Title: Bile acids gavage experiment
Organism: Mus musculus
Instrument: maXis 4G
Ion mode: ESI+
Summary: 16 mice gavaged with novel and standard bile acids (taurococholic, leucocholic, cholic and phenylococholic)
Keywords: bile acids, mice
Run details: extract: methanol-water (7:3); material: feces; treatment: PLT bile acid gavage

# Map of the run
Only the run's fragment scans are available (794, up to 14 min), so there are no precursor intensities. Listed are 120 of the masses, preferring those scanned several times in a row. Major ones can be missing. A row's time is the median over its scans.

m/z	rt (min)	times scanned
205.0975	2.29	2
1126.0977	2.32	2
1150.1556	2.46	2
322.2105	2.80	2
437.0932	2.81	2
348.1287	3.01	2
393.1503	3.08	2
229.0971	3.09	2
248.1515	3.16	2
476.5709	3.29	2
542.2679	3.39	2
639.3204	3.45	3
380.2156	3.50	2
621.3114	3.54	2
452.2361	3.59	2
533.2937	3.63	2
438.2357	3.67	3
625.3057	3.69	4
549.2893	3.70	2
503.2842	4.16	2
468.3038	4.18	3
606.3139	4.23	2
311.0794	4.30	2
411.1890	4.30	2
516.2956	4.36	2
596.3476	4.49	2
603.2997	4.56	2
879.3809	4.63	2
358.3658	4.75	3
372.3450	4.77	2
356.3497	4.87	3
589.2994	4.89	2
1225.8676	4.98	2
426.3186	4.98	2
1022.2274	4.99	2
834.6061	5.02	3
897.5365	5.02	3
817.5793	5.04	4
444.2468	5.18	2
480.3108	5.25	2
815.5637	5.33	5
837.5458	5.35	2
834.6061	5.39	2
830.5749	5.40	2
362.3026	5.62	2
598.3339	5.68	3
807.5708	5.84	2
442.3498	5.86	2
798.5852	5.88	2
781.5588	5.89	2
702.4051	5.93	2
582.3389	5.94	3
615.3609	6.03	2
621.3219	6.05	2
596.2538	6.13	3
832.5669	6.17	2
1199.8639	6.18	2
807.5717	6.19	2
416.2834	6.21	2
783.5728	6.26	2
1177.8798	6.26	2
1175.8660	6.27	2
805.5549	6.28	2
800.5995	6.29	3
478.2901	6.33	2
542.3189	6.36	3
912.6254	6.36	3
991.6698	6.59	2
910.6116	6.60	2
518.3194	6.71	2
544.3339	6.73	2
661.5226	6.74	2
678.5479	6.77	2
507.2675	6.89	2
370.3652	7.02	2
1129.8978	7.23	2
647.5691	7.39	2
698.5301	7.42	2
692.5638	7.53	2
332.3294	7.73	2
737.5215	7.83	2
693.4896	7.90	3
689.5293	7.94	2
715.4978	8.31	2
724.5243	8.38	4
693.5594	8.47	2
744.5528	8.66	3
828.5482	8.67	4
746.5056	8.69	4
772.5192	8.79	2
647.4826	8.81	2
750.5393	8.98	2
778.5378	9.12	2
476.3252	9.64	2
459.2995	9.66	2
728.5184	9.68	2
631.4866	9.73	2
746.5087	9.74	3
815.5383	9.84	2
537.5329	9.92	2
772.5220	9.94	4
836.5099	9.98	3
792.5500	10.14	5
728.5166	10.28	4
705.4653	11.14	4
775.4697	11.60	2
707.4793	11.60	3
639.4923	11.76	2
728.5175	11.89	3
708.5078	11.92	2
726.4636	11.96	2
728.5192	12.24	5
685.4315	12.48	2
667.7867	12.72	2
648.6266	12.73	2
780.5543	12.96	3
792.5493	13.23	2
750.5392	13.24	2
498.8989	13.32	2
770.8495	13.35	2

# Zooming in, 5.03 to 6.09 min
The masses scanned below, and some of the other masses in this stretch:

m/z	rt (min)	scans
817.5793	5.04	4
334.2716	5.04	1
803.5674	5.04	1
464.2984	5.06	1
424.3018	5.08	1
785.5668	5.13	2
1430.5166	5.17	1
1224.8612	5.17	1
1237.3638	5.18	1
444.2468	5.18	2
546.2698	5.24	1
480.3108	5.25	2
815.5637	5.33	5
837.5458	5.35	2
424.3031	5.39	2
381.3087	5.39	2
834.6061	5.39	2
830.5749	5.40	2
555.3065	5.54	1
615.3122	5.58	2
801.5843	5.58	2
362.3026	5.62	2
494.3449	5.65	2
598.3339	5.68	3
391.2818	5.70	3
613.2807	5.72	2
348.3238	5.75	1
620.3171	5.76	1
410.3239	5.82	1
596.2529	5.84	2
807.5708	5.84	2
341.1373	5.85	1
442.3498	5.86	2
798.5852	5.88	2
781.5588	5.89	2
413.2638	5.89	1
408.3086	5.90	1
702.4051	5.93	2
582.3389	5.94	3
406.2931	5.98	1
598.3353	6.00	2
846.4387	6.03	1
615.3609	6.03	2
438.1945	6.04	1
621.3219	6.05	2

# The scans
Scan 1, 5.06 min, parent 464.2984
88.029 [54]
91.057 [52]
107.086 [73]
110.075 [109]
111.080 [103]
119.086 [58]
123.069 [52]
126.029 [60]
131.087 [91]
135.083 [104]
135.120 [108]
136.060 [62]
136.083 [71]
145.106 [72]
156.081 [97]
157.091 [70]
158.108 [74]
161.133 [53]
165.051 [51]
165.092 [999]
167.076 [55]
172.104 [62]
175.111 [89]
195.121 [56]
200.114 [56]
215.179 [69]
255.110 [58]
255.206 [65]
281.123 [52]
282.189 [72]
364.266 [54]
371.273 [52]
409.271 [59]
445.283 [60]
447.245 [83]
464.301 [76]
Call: Tentative composition C26H42NO6+. (p = 0.55).
Assigned peaks:
  464.301 precursor
  364.266 C25H34NO+
  215.179 C16H23+
  175.111 C12H15O+
  165.092 C10H13O2+
  161.133 C12H17+
  156.081 C11H10N+
  136.060 C4H10NO4+
  131.087 C10H11+
  119.086 C9H11+
  111.080 C7H11O+
  107.086 C8H11+

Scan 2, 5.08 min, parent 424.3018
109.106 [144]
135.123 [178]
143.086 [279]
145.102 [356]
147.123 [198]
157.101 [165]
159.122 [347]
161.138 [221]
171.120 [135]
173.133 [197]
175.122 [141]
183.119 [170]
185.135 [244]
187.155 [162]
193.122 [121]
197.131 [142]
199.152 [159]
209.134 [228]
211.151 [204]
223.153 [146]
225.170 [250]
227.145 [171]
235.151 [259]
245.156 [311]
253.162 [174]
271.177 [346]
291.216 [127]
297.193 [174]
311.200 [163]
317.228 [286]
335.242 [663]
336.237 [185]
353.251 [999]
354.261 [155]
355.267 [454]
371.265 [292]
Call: Ion formula C24H42NO5+; adduct and structure open.

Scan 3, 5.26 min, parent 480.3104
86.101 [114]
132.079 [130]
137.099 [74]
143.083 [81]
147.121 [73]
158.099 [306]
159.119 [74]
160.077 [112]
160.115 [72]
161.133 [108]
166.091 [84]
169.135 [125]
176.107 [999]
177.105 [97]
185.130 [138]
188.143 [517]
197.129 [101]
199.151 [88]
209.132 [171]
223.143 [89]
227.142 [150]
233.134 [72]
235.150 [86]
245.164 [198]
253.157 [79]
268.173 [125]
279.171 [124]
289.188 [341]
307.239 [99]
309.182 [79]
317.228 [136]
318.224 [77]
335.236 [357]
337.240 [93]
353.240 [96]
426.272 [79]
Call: Tentatively CSCCNC(=O)CCC(C)C1CCC2C3C(=O)CC4CC(O)CCC4(C)C3CC(O)C12C (C27H45NO4S, [M+H]+). A better scan would help confirm this. (p = 0.70).
Chance of each structure for C27H45NO4S [M+H]+:
  0.70 CSCCNC(=O)CCC(C)C1CCC2C3C(=O)CC4CC(O)CCC4(C)C3CC(O)C12C
  0.30 not listed
Assigned peaks:
  426.272 C23H40NO4S+ (loss of C4H6)
  335.236 C24H31O+
  318.224 C20H32NS+
  268.173 C15H26NOS+
  253.157 C18H21O+
  233.134 C18H17+
  227.142 C16H19O+
  209.132 C16H17+
  199.151 C12H23S+
  188.143 C13H18N+
  176.107 C11H14NO+
  166.091 C6H16NO2S+
  161.133 C12H17+
  160.115 C8H18NS+
  160.077 C10H10NO+
  158.099 C8H16NS+
  147.121 C8H19S+

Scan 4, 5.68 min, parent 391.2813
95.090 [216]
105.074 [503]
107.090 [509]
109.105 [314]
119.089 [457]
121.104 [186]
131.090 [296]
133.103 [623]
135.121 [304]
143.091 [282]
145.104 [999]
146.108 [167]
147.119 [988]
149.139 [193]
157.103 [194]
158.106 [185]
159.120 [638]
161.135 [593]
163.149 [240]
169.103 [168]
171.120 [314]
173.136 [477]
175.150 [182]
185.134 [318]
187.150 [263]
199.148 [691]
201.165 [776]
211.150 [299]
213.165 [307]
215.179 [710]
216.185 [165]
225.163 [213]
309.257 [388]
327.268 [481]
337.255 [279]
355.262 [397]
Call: Ion formula C24H39O4+; adduct and structure open. A better scan would help confirm this. Some main peaks are unassigned, so the spectrum may be mixed.

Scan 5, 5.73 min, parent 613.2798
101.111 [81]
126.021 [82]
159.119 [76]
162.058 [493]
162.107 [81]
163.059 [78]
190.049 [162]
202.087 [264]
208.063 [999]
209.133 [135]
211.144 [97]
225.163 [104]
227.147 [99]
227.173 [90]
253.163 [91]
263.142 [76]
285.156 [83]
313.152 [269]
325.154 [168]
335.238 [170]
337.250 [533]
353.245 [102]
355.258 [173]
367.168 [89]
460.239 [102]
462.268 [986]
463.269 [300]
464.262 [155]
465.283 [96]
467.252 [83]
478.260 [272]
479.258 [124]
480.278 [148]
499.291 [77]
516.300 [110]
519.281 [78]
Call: [M+NH4]+ of C26H45NO10S2; a weak lead is 3-Sulfocholyltaurine, CC(CCC(=O)NCCS(=O)(=O)O)C1CCC2C3C(O)CC4CC(OS(=O)(=O)O)CCC4(C)C3CC(O)C12C or something close to it. A better scan would help confirm this. (p = 0.52).
Chance of each structure for C26H45NO10S2 [M+NH4]+:
  0.25 3-Sulfocholyltaurine, CC(CCC(=O)NCCS(=O)(=O)O)C1CCC2C3C(O)CC4CC(OS(=O)(=O)O)CCC4(C)C3CC(O)C12C
  0.12 CC(CCC(=O)NCCS(=O)(=O)O)C1CCC2C3C(OS(=O)(=O)O)CC4CC(O)CCC4(C)C3CC(O)C12C
  0.03 CC(CCC(=O)NCCS(=O)(=O)O)C1CCC2C3C(O)CC4CC(O)CCC4(C)C3CC(OS(=O)(=O)O)C12C (in silico)
  0.60 not listed
Assigned peaks:
  516.300 C26H46NO7S+ (loss of H3NO3S)
  467.252 C22H43O6S2+
  355.258 C19H35N2O4+
  325.154 C19H21N2O3+
  285.156 C11H25O8+
  227.147 C13H23OS+
  225.163 C17H21+
  211.144 C11H19N2O2+
  208.063 C7H14NO4S+
  202.087 C12H12NO2+
  162.058 C6H12NO2S+
  126.021 C2H8NO3S+

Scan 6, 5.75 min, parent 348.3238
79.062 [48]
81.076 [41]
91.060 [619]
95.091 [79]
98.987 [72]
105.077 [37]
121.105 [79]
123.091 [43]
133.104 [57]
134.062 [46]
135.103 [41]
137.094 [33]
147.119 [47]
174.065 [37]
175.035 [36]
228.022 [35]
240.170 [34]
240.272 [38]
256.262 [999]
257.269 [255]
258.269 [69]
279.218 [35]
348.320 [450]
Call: Tentative composition C23H42NO+. A better scan would help confirm this. (p = 0.86).
Assigned peaks:
  256.262 C16H34NO+ (loss of C7H8)

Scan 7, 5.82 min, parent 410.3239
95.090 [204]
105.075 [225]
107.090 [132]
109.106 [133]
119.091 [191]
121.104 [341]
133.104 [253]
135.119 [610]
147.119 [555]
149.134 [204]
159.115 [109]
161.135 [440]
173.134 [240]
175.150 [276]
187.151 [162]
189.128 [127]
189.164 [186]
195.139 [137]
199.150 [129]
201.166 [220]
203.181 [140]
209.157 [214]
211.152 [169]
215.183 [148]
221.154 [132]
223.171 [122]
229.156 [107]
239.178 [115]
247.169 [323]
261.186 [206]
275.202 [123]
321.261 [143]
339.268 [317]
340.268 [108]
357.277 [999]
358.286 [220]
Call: Ion formula C24H44NO4+; adduct and structure open. A better scan would help confirm this. Some main peaks are unassigned, so the spectrum may be mixed.

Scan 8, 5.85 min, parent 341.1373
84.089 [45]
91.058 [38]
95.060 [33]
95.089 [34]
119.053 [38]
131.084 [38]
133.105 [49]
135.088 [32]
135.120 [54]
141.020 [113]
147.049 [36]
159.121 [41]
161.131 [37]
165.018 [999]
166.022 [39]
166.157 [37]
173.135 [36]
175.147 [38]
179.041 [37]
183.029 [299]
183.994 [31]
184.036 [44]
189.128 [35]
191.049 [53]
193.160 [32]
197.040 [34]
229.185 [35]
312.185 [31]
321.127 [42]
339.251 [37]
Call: [M+H]+ of C20H20O5; probably 8-Prenylnaringenin, CC(C)=CCc1c(O)cc(O)c2c1OC(c1ccc(O)cc1)CC2=O or a near isomer. (p = 0.88).
Chance of each structure for C20H20O5 [M+H]+:
  0.26 8-Prenylnaringenin, CC(C)=CCc1c(O)cc(O)c2c1OC(c1ccc(O)cc1)CC2=O
  0.20 CC(C)=CCc1c(O)cc2c(c1O)C(=O)CC(c1cccc(O)c1)O2
  0.07 CC(C)=CCc1c(O)cc2c(c1O)C(=O)CC(c1ccccc1O)O2
  0.05 Kushenol s, CC(C)=CCc1c(O)cc(O)c2c1OC(c1ccccc1O)CC2=O
  0.04 CC(C)=CCc1c(O)cc(O)c2c1OC(c1cccc(O)c1)CC2=O (in silico)
  0.38 not listed
Assigned peaks:
  183.029 C8H7O5+
  165.018 C8H5O4+

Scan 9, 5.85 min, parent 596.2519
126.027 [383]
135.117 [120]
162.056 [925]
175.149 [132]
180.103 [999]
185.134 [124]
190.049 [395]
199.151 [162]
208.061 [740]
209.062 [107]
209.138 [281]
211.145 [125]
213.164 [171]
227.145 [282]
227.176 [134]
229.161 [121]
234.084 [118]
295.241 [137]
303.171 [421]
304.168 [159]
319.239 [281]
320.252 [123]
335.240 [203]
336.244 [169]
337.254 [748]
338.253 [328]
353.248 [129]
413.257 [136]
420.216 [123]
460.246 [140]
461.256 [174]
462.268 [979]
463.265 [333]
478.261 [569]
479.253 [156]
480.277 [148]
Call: [M+H]+ of C26H45NO10S2; a weak lead is 3-Sulfocholyltaurine, CC(CCC(=O)NCCS(=O)(=O)O)C1CCC2C3C(O)CC4CC(OS(=O)(=O)O)CCC4(C)C3CC(O)C12C or something close to it. (p = 0.50).
Chance of each structure for C26H45NO10S2 [M+H]+:
  0.34 3-Sulfocholyltaurine, CC(CCC(=O)NCCS(=O)(=O)O)C1CCC2C3C(O)CC4CC(OS(=O)(=O)O)CCC4(C)C3CC(O)C12C
  0.06 CC(CCC(=O)NCCS(=O)(=O)O)C1CCC2C3C(OS(=O)(=O)O)CC4CC(O)CCC4(C)C3CC(O)C12C
  0.60 not listed
Assigned peaks:
  479.253 C23H43O6S2+
  461.256 C23H41O7S+
  353.248 C24H33O2+
  304.168 C21H22NO+
  295.241 C22H31+
  227.145 C16H19O+
  213.164 C16H21+
  208.061 C10H10NO4+
  199.151 C12H23S+
  190.049 C10H8NO3+
  185.134 C14H17+
  180.103 C10H14NO2+
  175.149 C13H19+
  162.056 C9H8NO2+
  135.117 C10H15+

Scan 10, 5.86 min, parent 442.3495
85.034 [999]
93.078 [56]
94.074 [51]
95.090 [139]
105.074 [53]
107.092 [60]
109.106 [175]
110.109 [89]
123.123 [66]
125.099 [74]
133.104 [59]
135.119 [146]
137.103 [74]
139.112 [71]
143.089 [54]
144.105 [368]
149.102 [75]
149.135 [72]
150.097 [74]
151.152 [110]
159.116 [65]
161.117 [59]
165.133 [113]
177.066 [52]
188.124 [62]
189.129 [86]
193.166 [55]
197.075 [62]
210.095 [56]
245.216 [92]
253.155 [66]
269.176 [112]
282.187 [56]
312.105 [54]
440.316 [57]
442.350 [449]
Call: Tentative composition C25H48NO5+. A better scan would help confirm this. Some main peaks are unassigned, so the spectrum may be mixed.

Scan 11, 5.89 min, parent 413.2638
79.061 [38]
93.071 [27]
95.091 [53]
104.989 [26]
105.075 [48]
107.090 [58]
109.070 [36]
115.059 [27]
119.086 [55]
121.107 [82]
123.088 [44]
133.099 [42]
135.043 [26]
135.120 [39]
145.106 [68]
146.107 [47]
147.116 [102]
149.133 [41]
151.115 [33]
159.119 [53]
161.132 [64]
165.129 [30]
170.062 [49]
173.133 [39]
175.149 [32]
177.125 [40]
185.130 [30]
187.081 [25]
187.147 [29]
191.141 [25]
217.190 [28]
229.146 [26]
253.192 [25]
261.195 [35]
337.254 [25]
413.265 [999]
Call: Ion C24H38NaO4+, likely [M+Na]+ of C24H38O4; structure open.

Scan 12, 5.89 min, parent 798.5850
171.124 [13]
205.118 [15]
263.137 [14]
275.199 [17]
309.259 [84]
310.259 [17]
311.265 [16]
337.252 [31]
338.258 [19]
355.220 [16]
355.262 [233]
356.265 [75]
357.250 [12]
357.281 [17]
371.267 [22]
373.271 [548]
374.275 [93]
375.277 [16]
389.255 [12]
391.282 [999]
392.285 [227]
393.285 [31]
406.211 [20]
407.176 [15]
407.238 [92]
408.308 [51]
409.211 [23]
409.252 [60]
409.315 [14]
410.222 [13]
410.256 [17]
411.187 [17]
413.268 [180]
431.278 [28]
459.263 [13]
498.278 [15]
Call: [2M+NH4]+ of C24H38O4; probably 12-Ketolithocholic acid, CC(CCC(=O)O)C1CCC2C3CCC4CC(O)CCC4(C)C3CC(=O)C12C or a near isomer. This ion alone may not settle the call. (p = 0.77).
Assigned peaks:
  413.268 C26H37O4+
  409.252 C30H33O+
  407.238 C30H31O+
  391.282 C24H39O4+
  355.262 C24H35O2+
  309.259 C23H33+

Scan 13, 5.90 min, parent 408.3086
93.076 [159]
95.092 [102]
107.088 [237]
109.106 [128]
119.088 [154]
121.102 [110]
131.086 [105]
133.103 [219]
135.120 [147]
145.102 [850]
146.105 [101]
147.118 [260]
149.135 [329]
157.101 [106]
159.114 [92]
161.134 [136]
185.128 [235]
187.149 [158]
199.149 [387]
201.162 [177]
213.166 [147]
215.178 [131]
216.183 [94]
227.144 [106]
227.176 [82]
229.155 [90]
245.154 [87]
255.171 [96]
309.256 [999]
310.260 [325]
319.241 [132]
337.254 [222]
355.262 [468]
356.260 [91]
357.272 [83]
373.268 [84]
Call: Comes out with scan 11, and together they fit one molecule, C24H38O4, as [M+Na]+ there and [M+NH4]+ here. Tentatively 12-Ketolithocholic acid, CC(CCC(=O)O)C1CCC2C3CCC4CC(O)CCC4(C)C3CC(=O)C12C (C24H38O4, [M+NH4]+). (p = 0.57).
Chance of each structure for C24H38O4 [M+NH4]+:
  0.57 12-Ketolithocholic acid, CC(CCC(=O)O)C1CCC2C3CCC4CC(O)CCC4(C)C3CC(=O)C12C
  0.06 7beta-Hydroxy-12-oxo-5beta-cholan-24-oic Acid, CC(CCC(=O)O)C1CCC2C3C(O)CC4CCCCC4(C)C3CC(=O)C12C
  0.06 7alpha-hydroxy-3-oxo-5beta-cholan-24-oate, CC(CCC(=O)O)C1CCC2C3C(O)CC4CC(=O)CCC4(C)C3CCC12C
  0.31 not listed
Assigned peaks:
  356.260 C23H34NO2+
  355.262 C24H35O2+ (loss of 2 H2O + NH3)
  337.254 C24H33O+
  319.241 C24H31+
  309.256 C23H33+
  215.178 C16H23+
  213.166 C16H21+
  199.149 C15H19+
  187.149 C14H19+
  157.101 C12H13+
  147.118 C11H15+
  145.102 C11H13+
  131.086 C10H11+
  121.102 C9H13+

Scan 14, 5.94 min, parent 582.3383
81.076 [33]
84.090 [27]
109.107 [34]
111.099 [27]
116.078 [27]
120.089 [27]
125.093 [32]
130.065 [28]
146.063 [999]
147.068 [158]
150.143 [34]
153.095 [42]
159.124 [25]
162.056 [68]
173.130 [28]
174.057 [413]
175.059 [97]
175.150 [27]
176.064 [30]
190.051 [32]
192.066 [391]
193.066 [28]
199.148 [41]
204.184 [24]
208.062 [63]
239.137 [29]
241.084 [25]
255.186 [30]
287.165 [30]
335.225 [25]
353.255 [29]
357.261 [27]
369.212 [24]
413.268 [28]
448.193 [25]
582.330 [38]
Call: Tentative composition C34H48NO7+. Some main peaks are unassigned, so the spectrum may be mixed.

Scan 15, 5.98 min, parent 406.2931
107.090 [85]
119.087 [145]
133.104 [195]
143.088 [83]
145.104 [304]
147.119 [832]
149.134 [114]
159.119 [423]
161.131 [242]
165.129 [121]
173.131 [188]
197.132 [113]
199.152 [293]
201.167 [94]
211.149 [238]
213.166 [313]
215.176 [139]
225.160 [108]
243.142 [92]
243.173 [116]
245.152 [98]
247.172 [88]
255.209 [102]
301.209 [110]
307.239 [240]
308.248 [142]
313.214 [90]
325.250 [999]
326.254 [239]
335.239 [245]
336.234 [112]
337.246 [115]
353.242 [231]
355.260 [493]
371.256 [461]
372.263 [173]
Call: Ion formula C24H40NO4+; adduct and structure open. A better scan would help confirm this.

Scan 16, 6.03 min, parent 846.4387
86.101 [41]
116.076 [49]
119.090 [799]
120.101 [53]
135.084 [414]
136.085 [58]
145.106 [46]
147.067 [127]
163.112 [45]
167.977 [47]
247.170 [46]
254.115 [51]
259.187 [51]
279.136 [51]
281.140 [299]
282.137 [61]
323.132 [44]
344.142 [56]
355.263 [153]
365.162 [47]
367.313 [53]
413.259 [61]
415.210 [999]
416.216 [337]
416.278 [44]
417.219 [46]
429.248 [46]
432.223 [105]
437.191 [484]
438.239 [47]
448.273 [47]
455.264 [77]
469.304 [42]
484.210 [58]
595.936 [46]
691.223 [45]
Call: Tentative composition C48H64NO12+. This ion alone may not settle the call. (p = 0.75).
Assigned peaks:
  469.304 C22H45O10+
  455.264 C24H39O8+
  448.273 C25H38NO6+
  437.191 C33H25O+
  432.223 C20H34NO9+
  429.248 C22H37O8+
  365.162 C19H25O7+
  355.263 C24H35O2+
  344.142 C26H18N+
  323.132 C13H23O9+
  281.140 C15H21O5+
  279.136 C19H19O2+
  247.170 C16H23O2+
  167.977 C2H2NO8+
  163.112 C11H15O+
  147.067 C6H11O4+
  120.101 C5H14NO2+

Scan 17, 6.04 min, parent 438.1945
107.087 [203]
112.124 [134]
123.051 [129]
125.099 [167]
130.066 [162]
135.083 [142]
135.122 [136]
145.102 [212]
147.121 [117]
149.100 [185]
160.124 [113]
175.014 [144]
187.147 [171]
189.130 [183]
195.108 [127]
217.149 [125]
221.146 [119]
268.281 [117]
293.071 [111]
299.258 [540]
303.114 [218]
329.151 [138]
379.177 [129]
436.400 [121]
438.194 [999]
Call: Tentative composition C24H30NaO6+. The selected precursor is its M+1 isotope peak.

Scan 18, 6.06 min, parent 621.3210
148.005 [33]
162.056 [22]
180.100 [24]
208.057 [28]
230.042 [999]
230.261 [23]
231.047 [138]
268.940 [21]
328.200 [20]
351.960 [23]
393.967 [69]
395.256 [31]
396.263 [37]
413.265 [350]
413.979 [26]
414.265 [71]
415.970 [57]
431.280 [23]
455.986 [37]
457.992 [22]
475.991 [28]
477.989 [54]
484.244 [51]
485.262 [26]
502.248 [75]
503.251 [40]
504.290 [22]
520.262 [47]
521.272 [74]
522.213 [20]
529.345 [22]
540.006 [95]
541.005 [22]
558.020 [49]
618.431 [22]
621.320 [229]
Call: Tentative composition C31H50NaO11+. (p = 0.57).
Assigned peaks:
  621.320 precursor
  413.265 C24H38NaO4+

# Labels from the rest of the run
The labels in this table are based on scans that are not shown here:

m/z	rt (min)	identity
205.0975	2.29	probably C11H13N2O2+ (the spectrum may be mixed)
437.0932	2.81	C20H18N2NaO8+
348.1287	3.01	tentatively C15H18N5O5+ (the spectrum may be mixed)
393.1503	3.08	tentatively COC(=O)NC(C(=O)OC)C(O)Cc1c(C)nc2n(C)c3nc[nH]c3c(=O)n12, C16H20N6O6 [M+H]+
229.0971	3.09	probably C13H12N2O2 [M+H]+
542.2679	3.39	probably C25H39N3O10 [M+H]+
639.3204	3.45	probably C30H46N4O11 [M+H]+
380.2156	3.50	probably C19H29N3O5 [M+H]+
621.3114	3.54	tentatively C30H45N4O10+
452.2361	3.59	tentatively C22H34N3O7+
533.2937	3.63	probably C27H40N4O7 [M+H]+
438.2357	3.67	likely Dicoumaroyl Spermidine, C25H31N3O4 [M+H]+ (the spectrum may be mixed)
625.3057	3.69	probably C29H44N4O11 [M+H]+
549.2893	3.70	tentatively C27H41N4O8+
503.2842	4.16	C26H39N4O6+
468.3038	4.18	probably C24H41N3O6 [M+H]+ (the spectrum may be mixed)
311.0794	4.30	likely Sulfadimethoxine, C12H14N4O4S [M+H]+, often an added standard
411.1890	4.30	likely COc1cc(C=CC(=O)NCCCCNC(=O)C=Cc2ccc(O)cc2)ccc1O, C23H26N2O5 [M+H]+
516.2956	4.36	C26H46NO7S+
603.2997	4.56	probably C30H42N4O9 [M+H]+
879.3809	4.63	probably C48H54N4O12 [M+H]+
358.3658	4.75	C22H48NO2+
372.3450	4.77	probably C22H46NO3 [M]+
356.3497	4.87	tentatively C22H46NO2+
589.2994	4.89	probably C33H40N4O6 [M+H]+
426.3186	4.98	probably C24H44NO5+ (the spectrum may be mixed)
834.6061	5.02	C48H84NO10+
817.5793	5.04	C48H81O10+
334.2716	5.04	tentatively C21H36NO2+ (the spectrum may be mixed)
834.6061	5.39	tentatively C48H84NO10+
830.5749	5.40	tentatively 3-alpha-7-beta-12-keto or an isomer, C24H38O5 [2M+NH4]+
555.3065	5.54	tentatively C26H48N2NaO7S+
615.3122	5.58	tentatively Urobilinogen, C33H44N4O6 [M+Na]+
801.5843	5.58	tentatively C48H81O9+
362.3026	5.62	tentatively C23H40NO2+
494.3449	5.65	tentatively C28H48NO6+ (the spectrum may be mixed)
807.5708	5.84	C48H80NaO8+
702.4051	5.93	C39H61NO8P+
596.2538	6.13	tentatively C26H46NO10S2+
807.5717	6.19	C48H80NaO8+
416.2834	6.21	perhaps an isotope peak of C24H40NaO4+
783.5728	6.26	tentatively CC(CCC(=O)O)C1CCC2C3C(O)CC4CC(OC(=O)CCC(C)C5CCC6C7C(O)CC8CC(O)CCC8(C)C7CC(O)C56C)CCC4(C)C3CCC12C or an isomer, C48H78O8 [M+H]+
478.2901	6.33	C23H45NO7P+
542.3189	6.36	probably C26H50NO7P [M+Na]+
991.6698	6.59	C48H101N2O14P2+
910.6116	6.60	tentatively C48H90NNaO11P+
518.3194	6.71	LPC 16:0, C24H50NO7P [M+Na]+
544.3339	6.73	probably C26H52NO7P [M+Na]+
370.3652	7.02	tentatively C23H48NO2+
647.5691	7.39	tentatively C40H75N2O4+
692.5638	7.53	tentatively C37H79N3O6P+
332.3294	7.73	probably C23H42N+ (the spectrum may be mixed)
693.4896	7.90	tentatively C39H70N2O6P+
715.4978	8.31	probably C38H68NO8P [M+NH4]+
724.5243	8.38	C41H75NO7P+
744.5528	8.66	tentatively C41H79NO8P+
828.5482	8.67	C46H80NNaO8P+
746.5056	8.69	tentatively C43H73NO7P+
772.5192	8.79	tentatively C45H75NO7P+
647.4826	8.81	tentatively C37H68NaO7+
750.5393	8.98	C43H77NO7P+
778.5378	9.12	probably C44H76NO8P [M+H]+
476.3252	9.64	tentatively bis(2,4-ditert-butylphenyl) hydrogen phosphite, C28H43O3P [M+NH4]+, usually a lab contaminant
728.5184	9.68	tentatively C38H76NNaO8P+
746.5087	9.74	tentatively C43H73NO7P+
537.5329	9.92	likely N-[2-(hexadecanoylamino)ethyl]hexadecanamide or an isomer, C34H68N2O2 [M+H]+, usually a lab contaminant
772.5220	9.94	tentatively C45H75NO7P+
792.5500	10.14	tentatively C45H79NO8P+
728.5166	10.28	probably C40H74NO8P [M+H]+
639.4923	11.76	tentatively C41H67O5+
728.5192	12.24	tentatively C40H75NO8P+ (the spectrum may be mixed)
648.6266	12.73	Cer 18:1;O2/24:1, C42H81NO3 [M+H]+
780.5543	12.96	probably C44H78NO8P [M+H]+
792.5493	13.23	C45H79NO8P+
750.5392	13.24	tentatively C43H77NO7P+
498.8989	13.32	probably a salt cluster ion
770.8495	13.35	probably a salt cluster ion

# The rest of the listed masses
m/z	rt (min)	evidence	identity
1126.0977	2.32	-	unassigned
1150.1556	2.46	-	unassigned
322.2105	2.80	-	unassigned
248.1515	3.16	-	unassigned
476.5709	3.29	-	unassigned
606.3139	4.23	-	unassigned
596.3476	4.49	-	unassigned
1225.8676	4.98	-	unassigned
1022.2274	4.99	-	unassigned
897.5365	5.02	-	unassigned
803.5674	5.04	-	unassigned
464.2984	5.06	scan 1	tentatively C26H42NO6+
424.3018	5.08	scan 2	probably C24H42NO5+
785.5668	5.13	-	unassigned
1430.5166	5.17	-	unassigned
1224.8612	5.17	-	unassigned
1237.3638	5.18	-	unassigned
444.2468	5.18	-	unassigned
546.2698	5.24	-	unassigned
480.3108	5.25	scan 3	tentatively CSCCNC(=O)CCC(C)C1CCC2C3C(=O)CC4CC(O)CCC4(C)C3CC(O)C12C, C27H45NO4S [M+H]+
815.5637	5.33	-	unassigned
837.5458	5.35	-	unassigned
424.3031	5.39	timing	probably [M+NH4]+ of the molecule that gives 830.5749 (tentatively 3-alpha-7-beta-12-keto or an isomer)
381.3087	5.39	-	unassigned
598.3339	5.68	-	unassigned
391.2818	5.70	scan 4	probably C24H39O4+ (the spectrum may be mixed)
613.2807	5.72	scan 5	tentatively 3-Sulfocholyltaurine or an isomer, C26H45NO10S2 [M+NH4]+
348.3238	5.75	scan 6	tentatively C23H42NO+
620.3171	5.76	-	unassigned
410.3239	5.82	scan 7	probably C24H44NO4+ (the spectrum may be mixed)
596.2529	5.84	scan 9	tentatively 3-Sulfocholyltaurine or an isomer, C26H45NO10S2 [M+H]+
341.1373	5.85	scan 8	likely 8-Prenylnaringenin or an isomer, C20H20O5 [M+H]+
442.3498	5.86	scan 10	tentatively C25H48NO5+ (the spectrum may be mixed)
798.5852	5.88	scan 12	likely 12-Ketolithocholic acid or an isomer, C24H38O4 [2M+NH4]+
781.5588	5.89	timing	probably [2M+H]+ of the molecule that gives 798.5852 (likely 12-Ketolithocholic acid or an isomer)
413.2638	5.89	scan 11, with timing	probably [M+Na]+ of the molecule that gives 408.3086 (tentatively 12-Ketolithocholic acid)
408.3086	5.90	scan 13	tentatively 12-Ketolithocholic acid, C24H38O4 [M+NH4]+
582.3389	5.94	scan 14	tentatively C34H48NO7+ (the spectrum may be mixed)
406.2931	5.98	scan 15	probably C24H40NO4+
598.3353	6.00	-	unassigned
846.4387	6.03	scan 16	tentatively C48H64NO12+
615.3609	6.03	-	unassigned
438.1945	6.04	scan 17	perhaps an isotope peak of C24H30NaO6+
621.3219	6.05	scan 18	tentatively C31H50NaO11+
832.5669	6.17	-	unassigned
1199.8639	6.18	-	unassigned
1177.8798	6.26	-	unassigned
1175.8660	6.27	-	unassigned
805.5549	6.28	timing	probably [M+Na]+ of the molecule that gives 783.5728 (C48H78O8)
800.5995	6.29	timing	probably [M+NH4]+ of the molecule that gives 783.5728 (C48H78O8)
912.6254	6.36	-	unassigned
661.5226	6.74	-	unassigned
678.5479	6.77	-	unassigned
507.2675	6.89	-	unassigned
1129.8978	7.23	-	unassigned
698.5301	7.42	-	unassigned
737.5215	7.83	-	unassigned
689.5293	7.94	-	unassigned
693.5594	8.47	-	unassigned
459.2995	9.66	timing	probably [M+H]+ of the molecule that gives 476.3252 (C28H43O3P), usually a lab contaminant
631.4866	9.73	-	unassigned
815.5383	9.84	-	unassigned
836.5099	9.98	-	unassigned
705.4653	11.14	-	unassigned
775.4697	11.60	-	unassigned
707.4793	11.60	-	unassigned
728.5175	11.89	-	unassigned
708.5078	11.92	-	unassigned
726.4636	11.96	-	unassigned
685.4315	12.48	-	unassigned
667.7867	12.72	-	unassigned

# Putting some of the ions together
- At 5.40 min, 2 masses probably come from one molecule, tentatively 3-alpha-7-beta-12-keto or an isomer (C24H38O5): 830.5749 [2M+NH4]+ and 424.3031 [M+NH4]+.
- At 5.88 min, 2 masses probably come from one molecule, likely 12-Ketolithocholic acid or an isomer (C24H38O4): 798.5852 [2M+NH4]+ and 781.5588 [2M+H]+.
- At 5.90 min, 2 masses probably come from one molecule, tentatively 12-Ketolithocholic acid (C24H38O4): 408.3086 [M+NH4]+ and 413.2638 [M+Na]+.
- At 6.26 min, 3 masses probably come from one molecule, tentatively CC(CCC(=O)O)C1CCC2C3C(O)CC4CC(OC(=O)CCC(C)C5CCC6C7C(O)CC8CC(O)CCC8(C)C7CC(O)C56C)CCC4(C)C3CCC12C or an isomer (C48H78O8): 783.5728 [M+H]+, 805.5549 [M+Na]+ and 800.5995 [M+NH4]+.
- At 9.64 min, 2 masses probably come from one molecule, tentatively bis(2,4-ditert-butylphenyl) hydrogen phosphite (C28H43O3P), usually a lab contaminant: 476.3252 [M+NH4]+ and 459.2995 [M+H]+.